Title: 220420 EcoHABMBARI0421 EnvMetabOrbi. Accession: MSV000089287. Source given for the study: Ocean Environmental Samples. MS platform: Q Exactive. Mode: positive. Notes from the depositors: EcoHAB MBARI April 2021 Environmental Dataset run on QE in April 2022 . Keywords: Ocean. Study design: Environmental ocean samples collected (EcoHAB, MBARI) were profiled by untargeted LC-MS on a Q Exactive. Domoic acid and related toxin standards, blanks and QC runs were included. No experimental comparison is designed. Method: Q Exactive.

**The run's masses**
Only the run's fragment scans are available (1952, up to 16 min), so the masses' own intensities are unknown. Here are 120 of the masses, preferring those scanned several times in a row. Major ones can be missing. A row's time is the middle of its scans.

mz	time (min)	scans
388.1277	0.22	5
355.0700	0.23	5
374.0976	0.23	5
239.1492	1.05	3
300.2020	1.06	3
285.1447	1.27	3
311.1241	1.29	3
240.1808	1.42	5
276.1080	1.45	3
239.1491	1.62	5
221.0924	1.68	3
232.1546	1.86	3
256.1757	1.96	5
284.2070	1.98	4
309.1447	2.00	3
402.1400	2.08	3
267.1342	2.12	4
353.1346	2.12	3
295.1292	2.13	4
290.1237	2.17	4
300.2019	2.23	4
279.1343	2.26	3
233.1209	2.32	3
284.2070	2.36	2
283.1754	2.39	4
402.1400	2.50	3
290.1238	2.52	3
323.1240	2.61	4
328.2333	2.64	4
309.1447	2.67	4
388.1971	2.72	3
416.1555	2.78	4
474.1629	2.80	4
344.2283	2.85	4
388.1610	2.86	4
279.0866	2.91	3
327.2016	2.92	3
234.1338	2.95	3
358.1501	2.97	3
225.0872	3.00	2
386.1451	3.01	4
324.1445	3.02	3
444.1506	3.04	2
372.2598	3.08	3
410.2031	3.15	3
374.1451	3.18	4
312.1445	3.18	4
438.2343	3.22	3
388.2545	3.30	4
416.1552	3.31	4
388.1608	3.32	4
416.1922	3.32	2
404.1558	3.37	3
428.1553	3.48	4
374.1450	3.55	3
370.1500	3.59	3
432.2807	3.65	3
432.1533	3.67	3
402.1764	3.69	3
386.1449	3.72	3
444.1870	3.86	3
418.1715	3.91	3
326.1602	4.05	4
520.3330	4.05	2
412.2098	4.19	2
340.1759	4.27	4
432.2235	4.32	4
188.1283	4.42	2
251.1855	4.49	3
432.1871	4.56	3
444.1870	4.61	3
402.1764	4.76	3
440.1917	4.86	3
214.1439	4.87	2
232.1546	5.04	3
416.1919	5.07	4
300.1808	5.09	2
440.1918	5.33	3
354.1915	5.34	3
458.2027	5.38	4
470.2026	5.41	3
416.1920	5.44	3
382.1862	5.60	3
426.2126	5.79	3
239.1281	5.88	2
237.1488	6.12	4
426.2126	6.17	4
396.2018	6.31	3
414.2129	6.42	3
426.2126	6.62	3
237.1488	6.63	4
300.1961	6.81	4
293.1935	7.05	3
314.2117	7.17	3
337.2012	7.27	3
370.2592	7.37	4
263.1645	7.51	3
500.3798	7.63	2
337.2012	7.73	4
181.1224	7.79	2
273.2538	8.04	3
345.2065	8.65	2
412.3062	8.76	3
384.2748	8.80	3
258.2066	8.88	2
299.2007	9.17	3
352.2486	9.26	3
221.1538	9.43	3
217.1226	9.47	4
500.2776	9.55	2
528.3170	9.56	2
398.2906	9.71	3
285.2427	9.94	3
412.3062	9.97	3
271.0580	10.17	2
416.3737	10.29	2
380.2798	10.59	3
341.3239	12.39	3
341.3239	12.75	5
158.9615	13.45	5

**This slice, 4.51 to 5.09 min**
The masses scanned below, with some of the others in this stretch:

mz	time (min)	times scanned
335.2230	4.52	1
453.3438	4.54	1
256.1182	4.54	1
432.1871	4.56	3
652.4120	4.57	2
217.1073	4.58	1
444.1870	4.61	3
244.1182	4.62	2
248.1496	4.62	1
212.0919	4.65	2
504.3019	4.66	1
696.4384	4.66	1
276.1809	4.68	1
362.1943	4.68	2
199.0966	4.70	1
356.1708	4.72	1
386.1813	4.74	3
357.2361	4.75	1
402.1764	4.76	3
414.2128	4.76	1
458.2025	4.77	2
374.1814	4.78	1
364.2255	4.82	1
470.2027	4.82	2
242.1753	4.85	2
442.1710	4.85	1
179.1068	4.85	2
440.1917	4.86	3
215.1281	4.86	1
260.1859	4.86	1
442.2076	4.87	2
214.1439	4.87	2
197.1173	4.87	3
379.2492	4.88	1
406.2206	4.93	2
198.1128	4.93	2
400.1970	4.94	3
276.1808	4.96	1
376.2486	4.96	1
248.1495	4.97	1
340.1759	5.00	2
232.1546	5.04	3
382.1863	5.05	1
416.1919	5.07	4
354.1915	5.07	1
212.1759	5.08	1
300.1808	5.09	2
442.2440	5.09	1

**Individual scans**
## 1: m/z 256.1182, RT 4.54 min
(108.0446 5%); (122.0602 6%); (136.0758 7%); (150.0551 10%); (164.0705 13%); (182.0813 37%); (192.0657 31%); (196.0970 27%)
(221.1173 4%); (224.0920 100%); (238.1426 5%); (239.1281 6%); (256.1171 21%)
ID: The ion is C12H18NO5+. Confidence 1.00.
Peak assignments:
  256.1171 precursor
  224.0920 C11H14NO4+ loss of CH4O
  196.0970 C10H14NO3+ loss of C2H4O2
  192.0657 C10H10NO3+
  182.0813 C9H12NO3+ loss of C3H6O2
  164.0705 C9H10NO2+ loss of C3H8O3
  150.0551 C8H8NO2+
  136.0758 C8H10NO+
  122.0602 C7H8NO+
  108.0446 C6H6NO+

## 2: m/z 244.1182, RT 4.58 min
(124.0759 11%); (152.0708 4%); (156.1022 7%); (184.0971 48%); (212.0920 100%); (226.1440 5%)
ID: Ion C11H18NO5+, likely [M+H]+ of C11H17NO5; structure open. Confidence 0.97.
Peak assignments:
  212.0920 C10H14NO4+ loss of CH4O
  184.0971 C9H14NO3+ loss of C2H4O2
  156.1022 C8H14NO2+ loss of C3H4O3
  152.0708 C8H10NO2+ loss of C3H8O3
  124.0759 C7H10NO+

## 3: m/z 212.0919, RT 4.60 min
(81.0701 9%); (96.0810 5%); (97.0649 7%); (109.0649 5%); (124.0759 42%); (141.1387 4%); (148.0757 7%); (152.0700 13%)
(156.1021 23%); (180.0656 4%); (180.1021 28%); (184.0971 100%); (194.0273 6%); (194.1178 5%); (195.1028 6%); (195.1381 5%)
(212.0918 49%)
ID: The ion is C10H14NO4+. Confidence 0.99.
Peak assignments:
  212.0918 precursor
  184.0971 C9H14NO3+ loss of CO
  180.0656 C9H10NO3+ loss of CH4O
  156.1021 C8H14NO2+ loss of C2O2
  152.0700 C8H10NO2+ loss of C2H4O2
  148.0757 C9H10NO+ loss of CH2O2 + H2O
  124.0759 C7H10NO+ loss of C3H4O3
  109.0649 C7H9O+
  97.0649 C6H9O+
  96.0810 C6H10N+
  81.0701 C6H9+

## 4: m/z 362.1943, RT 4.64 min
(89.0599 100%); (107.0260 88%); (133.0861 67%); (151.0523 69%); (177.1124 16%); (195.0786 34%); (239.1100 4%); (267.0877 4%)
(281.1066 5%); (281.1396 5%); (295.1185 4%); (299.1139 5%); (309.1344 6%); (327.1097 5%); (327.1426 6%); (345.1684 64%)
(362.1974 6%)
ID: Ion C14H33ClNO7+, likely [M+NH4]+ of C14H29ClO7; structure open. Confidence 0.91.
Chance of each structure for C14H29ClO7 [M+NH4]+:
  OCCOCCOCCOCCOCCOCCOCCCl, p=43%
  something else, p=57%
Peak assignments:
  362.1974 precursor
  345.1684 C14H30ClO7+ loss of NH3
  195.0786 C8H16ClO3+
  177.1124 C8H17O4+
  151.0523 C6H12ClO2+
  133.0861 C6H13O3+
  107.0260 C4H8ClO+
  89.0599 C4H9O2+

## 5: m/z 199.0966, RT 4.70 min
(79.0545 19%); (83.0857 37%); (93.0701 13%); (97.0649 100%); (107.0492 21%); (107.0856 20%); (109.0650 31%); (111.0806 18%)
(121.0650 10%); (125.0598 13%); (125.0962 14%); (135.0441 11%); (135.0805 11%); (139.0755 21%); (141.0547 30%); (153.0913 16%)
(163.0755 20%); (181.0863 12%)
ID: The ion is C10H15O4+. Confidence 1.00.
Peak assignments:
  181.0863 C10H13O3+ loss of H2O
  163.0755 C10H11O2+ loss of 2 H2O
  153.0913 C9H13O2+ loss of CH2O2
  141.0547 C7H9O3+ loss of C3H6O
  139.0755 C8H11O2+ loss of C2H4O2
  135.0805 C9H11O+ loss of CH2O2 + H2O
  135.0441 C8H7O2+
  125.0962 C8H13O+ loss of C2H2O3
  125.0598 C7H9O2+ loss of C3H6O2
  121.0650 C8H9O+ loss of C2H6O3
  111.0806 C7H11O+ loss of C3H4O3
  109.0650 C7H9O+ loss of C3H6O3
  107.0856 C8H11+ loss of C2H4O4
  107.0492 C7H7O+ loss of C3H8O3
  97.0649 C6H9O+
  93.0701 C7H9+
  83.0857 C6H11+
  79.0545 C6H7+

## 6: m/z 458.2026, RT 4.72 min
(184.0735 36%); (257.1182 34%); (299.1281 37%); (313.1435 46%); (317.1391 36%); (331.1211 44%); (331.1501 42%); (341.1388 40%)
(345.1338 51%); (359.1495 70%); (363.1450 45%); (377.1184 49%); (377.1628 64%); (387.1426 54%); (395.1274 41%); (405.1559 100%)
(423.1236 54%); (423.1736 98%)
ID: Unassigned.

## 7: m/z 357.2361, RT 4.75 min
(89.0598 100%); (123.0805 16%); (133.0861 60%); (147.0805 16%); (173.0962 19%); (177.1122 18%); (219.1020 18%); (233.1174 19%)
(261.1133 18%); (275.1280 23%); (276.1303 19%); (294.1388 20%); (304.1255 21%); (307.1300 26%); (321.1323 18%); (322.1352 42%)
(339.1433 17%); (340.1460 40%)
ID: Fragments with one fitting formula: 133.0861 C6H13O3+, 123.0805 C8H11O+, 89.0598 C4H9O2+.

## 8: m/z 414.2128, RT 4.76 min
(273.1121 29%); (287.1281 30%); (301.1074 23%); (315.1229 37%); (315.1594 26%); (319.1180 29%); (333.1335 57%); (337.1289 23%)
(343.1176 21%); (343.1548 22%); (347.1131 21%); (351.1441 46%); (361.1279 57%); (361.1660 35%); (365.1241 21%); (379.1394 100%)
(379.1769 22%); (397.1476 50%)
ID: Ion C20H32NO8+, likely [M+NH4]+ of C20H28O8; structure open. Confidence 0.97.
Peak assignments:
  361.1660 C20H25O6+ loss of 2 H2O + NH3
  351.1441 C18H23O7+
  343.1548 C20H23O5+
  337.1289 C17H21O7+
  333.1335 C18H21O6+
  319.1180 C17H19O6+
  315.1594 C19H23O4+
  315.1229 C18H19O5+
  301.1074 C17H17O5+
  287.1281 C17H19O4+

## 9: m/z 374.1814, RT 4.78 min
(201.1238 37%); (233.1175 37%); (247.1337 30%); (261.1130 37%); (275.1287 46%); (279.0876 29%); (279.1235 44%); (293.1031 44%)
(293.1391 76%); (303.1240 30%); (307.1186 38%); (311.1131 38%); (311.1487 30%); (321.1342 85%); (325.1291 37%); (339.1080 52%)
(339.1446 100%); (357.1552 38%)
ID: Ion C17H28NO8+, likely [M+NH4]+ of C17H24O8; structure open. Confidence 0.99.
Peak assignments:
  357.1552 C17H25O8+ loss of NH3
  339.1446 C17H23O7+ loss of H2O + NH3
  325.1291 C16H21O7+
  321.1342 C17H21O6+ loss of 2 H2O + NH3
  311.1487 C16H23O6+ loss of CH5NO2
  311.1131 C15H19O7+
  307.1186 C16H19O6+
  303.1240 C17H19O5+
  293.1391 C16H21O5+
  293.1031 C15H17O6+
  279.1235 C15H19O5+
  279.0876 C14H15O6+
  275.1287 C16H19O4+
  261.1130 C15H17O4+
  247.1337 C15H19O3+
  233.1175 C14H17O3+

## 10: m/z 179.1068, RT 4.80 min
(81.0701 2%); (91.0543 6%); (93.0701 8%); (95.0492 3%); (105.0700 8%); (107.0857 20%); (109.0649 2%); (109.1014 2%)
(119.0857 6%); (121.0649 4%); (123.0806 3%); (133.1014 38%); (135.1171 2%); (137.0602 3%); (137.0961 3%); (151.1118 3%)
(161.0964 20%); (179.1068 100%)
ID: The ion is C11H15O2+. May be an in-source fragment. Confidence 1.00.
Peak assignments:
  179.1068 precursor
  161.0964 C11H13O+ loss of H2O
  151.1118 C10H15O+ loss of CO
  137.0961 C9H13O+ loss of C2H2O
  137.0602 C8H9O2+ loss of C3H6
  135.1171 C10H15+ loss of CO2
  133.1014 C10H13+ loss of CH2O2
  123.0806 C8H11O+ loss of C3H4O
  121.0649 C8H9O+ loss of C3H6O
  119.0857 C9H11+ loss of C2H4O2
  109.1014 C8H13+ loss of C3H2O2
  109.0649 C7H9O+ loss of C4H6O
  107.0857 C8H11+ loss of C3H4O2
  105.0700 C8H9+ loss of C3H6O2
  95.0492 C6H7O+ loss of C5H8O
  93.0701 C7H9+ loss of C4H6O2
  91.0543 C7H7+ loss of C4H8O2
  81.0701 C6H9+ loss of C5H6O2

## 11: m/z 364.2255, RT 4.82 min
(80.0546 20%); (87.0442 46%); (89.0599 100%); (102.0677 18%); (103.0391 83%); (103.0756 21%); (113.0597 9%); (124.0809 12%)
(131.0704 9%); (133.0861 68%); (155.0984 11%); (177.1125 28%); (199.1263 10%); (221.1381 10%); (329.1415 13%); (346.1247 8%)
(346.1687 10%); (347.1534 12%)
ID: Fragments with one fitting formula: 133.0861 C6H13O3+, 131.0704 C6H11O3+, 113.0597 C6H9O2+, 103.0756 C5H11O2+, 103.0391 C4H7O3+, 89.0599 C4H9O2+, 87.0442 C4H7O2+.

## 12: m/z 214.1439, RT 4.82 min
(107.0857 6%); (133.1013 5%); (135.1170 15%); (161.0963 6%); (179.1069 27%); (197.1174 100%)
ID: Likely Loliolide, CC1(C)CC(O)CC2(C)OC(=O)C=C12 (C11H16O3, [M+NH4]+). Confidence 0.77.
Chance of each structure for C11H16O3 [M+NH4]+:
  Loliolide, CC1(C)CC(O)CC2(C)OC(=O)C=C12, p=77%
  8-hydroxy-5,5-dimethyl-4-oxatricyclo[5.2.1.02,6]decan-3-one, CC1(C)OC(=O)C2C3CC(O)C(C3)C21, p=7%
  something else, p=16%
Peak assignments:
  197.1174 C11H17O3+ loss of NH3
  179.1069 C11H15O2+ loss of H2O + NH3
  161.0963 C11H13O+ loss of 2 H2O + NH3
  135.1170 C10H15+ loss of CH5NO3
  133.1013 C10H13+
  107.0857 C8H11+

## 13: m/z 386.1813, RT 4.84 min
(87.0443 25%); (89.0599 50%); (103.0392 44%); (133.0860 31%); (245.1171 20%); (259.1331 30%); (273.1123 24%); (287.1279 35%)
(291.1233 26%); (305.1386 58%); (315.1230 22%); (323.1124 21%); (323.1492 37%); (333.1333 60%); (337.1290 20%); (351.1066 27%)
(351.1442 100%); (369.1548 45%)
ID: Ion C18H28NO8+, likely [M+NH4]+ of C18H24O8; structure open. Confidence 0.98.
Peak assignments:
  369.1548 C18H25O8+ loss of NH3
  351.1442 C18H23O7+ loss of H2O + NH3
  337.1290 C17H21O7+
  333.1333 C18H21O6+ loss of 2 H2O + NH3
  323.1492 C17H23O6+ loss of CH5NO2
  323.1124 C16H19O7+
  315.1230 C18H19O5+
  305.1386 C17H21O5+
  291.1233 C16H19O5+
  287.1279 C17H19O4+
  273.1123 C16H17O4+
  259.1331 C16H19O3+
  245.1171 C15H17O3+
  133.0860 C6H13O3+
  103.0392 C4H7O3+
  89.0599 C4H9O2+
  87.0443 C4H7O2+

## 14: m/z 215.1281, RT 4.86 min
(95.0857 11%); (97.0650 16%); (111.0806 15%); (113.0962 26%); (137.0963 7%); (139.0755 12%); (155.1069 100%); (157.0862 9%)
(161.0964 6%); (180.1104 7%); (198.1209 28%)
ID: The ion is C11H19O4+. Confidence 1.00. Class: Keto acids and derivatives.
Peak assignments:
  161.0964 C11H13O+ loss of 3 H2O
  157.0862 C8H13O3+ loss of C3H6O
  155.1069 C9H15O2+ loss of C2H4O2
  139.0755 C8H11O2+ loss of C3H8O2
  137.0963 C9H13O+ loss of C2H6O3
  113.0962 C7H13O+
  111.0806 C7H11O+
  97.0650 C6H9O+
  95.0857 C7H11+

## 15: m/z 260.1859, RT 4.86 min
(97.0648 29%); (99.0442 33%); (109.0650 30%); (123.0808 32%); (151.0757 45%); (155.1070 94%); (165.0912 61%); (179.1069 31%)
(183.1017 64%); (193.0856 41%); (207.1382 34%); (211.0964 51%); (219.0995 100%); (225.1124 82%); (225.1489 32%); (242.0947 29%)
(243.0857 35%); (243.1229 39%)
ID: The ion is C13H26NO4+. This scan alone may not settle the call. Confidence 0.97.
Peak assignments:
  225.1489 C13H21O3+ loss of H2O + NH3
  207.1382 C13H19O2+ loss of 2 H2O + NH3
  183.1017 C10H15O3+
  179.1069 C11H15O2+
  165.0912 C10H13O2+
  155.1070 C9H15O2+
  123.0808 C8H11O+
  109.0650 C7H9O+
  99.0442 C5H7O2+
  97.0648 C6H9O+

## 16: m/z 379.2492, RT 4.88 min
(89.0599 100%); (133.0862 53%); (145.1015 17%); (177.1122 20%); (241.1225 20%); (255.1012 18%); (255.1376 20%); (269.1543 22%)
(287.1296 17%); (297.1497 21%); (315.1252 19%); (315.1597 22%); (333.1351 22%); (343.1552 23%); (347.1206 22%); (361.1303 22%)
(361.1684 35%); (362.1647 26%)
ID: Tentative composition C22H35O5+.

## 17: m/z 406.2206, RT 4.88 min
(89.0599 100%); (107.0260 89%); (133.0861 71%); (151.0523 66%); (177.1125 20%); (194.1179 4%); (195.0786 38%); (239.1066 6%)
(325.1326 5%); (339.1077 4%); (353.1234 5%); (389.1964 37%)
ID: Tentatively OCCOCCOCCOCCOCCOCCOCCOCCCl (C16H33ClO8, [M+NH4]+). Confidence 0.67.
Chance of each structure for C16H33ClO8 [M+NH4]+:
  OCCOCCOCCOCCOCCOCCOCCOCCCl, p=67%
  something else, p=33%
Peak assignments:
  195.0786 C8H16ClO3+
  194.1179 C11H16NO2+
  177.1125 C8H17O4+
  151.0523 C6H12ClO2+
  133.0861 C6H13O3+
  107.0260 C4H8ClO+
  89.0599 C4H9O2+

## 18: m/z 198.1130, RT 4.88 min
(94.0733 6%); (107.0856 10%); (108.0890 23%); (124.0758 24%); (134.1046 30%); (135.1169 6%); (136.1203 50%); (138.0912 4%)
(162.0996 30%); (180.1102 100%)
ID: Fragments with one fitting formula: 135.1169 C10H15+, 124.0758 C7H10NO+, 107.0856 C8H11+.

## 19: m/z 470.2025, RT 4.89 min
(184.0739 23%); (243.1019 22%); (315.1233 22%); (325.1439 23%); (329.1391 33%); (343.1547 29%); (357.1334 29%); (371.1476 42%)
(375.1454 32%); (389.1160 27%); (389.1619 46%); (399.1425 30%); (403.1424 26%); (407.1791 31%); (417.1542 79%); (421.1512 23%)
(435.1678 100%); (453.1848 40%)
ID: The ion is C22H32NO10+. Confidence 0.99.
Peak assignments:
  421.1512 C21H25O9+
  417.1542 C22H25O8+ loss of 2 H2O + NH3
  407.1791 C17H29NO10+•
  375.1454 C20H23O7+
  357.1334 C20H21O6+
  343.1547 C20H23O5+
  329.1391 C19H21O5+
  325.1439 C20H21O4+
  243.1019 C15H15O3+

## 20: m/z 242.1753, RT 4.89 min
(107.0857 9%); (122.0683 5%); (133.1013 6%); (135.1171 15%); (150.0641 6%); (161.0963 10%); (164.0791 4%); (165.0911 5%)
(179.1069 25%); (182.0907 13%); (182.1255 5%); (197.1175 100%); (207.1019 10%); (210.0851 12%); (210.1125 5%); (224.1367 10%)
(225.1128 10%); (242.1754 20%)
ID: Tentative composition C13H24NO3+. Confidence 0.88.
Peak assignments:
  242.1754 precursor
  197.1175 C11H17O3+ loss of C2H7N
  179.1069 C11H15O2+
  165.0911 C10H13O2+
  161.0963 C11H13O+
  135.1171 C10H15+
  133.1013 C10H13+
  107.0857 C8H11+

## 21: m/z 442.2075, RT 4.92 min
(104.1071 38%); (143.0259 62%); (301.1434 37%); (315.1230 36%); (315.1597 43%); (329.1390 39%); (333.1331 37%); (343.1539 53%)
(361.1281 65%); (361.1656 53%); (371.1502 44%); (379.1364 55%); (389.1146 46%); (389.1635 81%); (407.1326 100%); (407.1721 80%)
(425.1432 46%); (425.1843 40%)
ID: The ion is C21H32NO9+.

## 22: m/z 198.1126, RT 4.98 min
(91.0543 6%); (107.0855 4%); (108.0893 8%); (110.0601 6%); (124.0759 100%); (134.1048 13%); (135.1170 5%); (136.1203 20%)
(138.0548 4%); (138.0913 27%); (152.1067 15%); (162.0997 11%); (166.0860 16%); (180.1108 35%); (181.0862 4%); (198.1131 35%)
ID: The ion is C10H16NO3+. Confidence 0.99.
Peak assignments:
  198.1131 precursor
  181.0862 C10H13O3+ loss of NH3
  166.0860 C9H12NO2+ loss of CH4O
  152.1067 C9H14NO+ loss of CH2O2
  138.0913 C8H12NO+ loss of C2H4O2
  138.0548 C7H8NO2+ loss of C3H8O
  124.0759 C7H10NO+ loss of C3H6O2
  110.0601 C6H8NO+ loss of C4H8O2
  107.0855 C8H11+ loss of C2H5NO3
  91.0543 C7H7+

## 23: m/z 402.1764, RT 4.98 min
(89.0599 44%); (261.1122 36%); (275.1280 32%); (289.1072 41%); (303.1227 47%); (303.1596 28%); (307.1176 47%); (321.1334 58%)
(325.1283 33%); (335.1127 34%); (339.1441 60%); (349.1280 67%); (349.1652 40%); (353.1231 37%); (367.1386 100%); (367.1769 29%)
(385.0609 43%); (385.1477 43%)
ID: Ion C18H28NO9+, likely [M+NH4]+ of C18H24O9; structure open. Confidence 0.97.
Peak assignments:
  367.1386 C18H23O8+ loss of H2O + NH3
  353.1231 C17H21O8+
  349.1280 C18H21O7+ loss of 2 H2O + NH3
  339.1441 C17H23O7+ loss of CH5NO2
  335.1127 C17H19O7+
  325.1283 C16H21O7+ loss of C2H7NO2
  321.1334 C17H21O6+
  307.1176 C16H19O6+
  303.1227 C17H19O5+
  289.1072 C16H17O5+
  275.1280 C16H19O4+
  261.1122 C15H17O4+
  89.0599 C4H9O2+

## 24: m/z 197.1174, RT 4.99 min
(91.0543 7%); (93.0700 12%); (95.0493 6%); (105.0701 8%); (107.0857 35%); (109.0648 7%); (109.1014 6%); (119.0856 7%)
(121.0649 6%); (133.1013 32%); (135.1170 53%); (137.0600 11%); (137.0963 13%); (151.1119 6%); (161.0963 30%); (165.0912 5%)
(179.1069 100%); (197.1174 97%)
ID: [M+H]+ of Loliolide (C11H16O3); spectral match. CC1(C)CC(O)CC2(C)OC(=O)C=C12.
Peak assignments:
  197.1174 precursor
  179.1069 C11H15O2+ loss of H2O
  161.0963 C11H13O+ loss of 2 H2O
  151.1119 C10H15O+ loss of CH2O2
  137.0963 C9H13O+ loss of C2H4O2
  137.0600 C8H9O2+ loss of C3H8O
  135.1170 C10H15+ loss of CH2O3
  133.1013 C10H13+ loss of CH2O2 + H2O
  121.0649 C8H9O+ loss of C3H8O2
  119.0856 C9H11+ loss of C2H6O3
  109.1014 C8H13+ loss of C3H4O3
  109.0648 C7H9O+ loss of C4H8O2
  107.0857 C8H11+ loss of C3H6O3
  105.0701 C8H9+ loss of C3H8O3
  95.0493 C6H7O+
  93.0700 C7H9+
  91.0543 C7H7+

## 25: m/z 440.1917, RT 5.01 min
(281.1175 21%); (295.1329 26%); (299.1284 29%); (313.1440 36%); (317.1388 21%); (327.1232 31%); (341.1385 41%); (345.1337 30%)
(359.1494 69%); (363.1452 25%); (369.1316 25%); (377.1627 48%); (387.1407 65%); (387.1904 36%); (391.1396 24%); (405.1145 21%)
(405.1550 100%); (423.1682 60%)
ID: The ion is C21H30NO9+. Confidence 1.00.
Peak assignments:
  405.1550 C21H25O8+ loss of H2O + NH3
  391.1396 C20H23O8+
  387.1904 C18H29NO8+•
  363.1452 C19H23O7+ loss of C2H7NO2
  359.1494 C20H23O6+
  345.1337 C19H21O6+
  341.1385 C20H21O5+
  327.1232 C19H19O5+
  317.1388 C18H21O5+
  313.1440 C19H21O4+
  299.1284 C18H19O4+
  295.1329 C19H19O3+
  281.1175 C18H17O3+

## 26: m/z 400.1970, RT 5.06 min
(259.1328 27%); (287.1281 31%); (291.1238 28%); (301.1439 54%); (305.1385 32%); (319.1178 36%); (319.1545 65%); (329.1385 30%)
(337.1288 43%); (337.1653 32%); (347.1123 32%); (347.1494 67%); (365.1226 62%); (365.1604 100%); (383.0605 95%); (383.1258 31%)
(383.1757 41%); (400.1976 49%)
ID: Ion C19H30NO8+, likely [M+NH4]+ of C19H26O8; structure open. Confidence 0.98.
Peak assignments:
  400.1976 precursor
  365.1604 C19H25O7+ loss of H2O + NH3
  347.1494 C19H23O6+ loss of 2 H2O + NH3
  337.1653 C18H25O6+ loss of CH5NO2
  337.1288 C17H21O7+
  329.1385 C19H21O5+
  319.1545 C18H23O5+
  319.1178 C17H19O6+
  305.1385 C17H21O5+
  301.1439 C18H21O4+
  291.1238 C16H19O5+
  287.1281 C17H19O4+
  259.1328 C16H19O3+

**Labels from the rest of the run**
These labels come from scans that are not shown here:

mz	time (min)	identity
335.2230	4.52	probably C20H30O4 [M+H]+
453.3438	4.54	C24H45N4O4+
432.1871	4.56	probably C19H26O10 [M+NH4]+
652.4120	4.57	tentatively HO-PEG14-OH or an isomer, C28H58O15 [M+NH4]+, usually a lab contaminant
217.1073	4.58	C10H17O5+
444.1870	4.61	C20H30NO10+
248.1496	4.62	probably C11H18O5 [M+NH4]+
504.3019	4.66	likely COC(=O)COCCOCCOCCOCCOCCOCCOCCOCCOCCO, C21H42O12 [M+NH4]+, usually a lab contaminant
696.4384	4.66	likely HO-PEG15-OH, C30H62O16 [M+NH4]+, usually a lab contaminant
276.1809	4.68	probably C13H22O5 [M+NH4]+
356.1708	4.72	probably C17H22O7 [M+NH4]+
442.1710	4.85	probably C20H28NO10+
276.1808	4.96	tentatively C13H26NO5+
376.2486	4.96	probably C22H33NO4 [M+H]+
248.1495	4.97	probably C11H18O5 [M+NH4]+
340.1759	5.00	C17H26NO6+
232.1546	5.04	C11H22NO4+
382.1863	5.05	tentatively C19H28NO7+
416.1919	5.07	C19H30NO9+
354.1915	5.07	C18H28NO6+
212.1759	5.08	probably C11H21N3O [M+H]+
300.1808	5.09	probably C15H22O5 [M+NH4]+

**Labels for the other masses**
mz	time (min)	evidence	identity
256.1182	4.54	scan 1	C12H18NO5+
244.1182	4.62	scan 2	probably C11H17NO5 [M+H]+
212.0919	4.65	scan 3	C10H14NO4+
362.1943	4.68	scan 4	probably C14H29ClO7 [M+NH4]+, in a PEG-type series, so probably a contaminant
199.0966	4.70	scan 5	C10H15O4+
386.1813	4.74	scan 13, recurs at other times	probably C18H24O8 [M+NH4]+ (perhaps background, or a peak's tail)
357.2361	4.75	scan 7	no label
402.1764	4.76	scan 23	probably C18H24O9 [M+NH4]+
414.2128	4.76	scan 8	probably C20H28O8 [M+NH4]+
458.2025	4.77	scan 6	no label
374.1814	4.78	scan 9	probably C17H24O8 [M+NH4]+
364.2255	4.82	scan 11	no label
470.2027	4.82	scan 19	C22H32NO10+
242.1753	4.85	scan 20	tentatively C13H24NO3+
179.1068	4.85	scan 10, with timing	probably [M+H-H2O]+ of the molecule that gives 214.1439 (likely Loliolide)
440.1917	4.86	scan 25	C21H30NO9+
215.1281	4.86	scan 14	C11H19O4+
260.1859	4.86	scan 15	probably C13H26NO4+
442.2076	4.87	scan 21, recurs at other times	probably C21H32NO9+ (perhaps background, or a peak's tail)
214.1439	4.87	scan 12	likely Loliolide, C11H16O3 [M+NH4]+
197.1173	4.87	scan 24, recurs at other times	putatively Loliolide, C11H16O3 [M+H]+ (perhaps background, or a peak's tail)
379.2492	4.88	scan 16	tentatively C22H35O5+
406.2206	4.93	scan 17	tentatively OCCOCCOCCOCCOCCOCCOCCOCCCl, C16H33ClO8 [M+NH4]+, usually a lab contaminant
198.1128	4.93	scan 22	C10H16NO3+
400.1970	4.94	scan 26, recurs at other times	probably C19H26O8 [M+NH4]+ (perhaps background, or a peak's tail)
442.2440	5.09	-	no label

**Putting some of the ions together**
- At 4.87 min, 2 masses probably come from one molecule, likely Loliolide (C11H16O3): 214.1439 [M+NH4]+ and 179.1068 [M+H-H2O]+.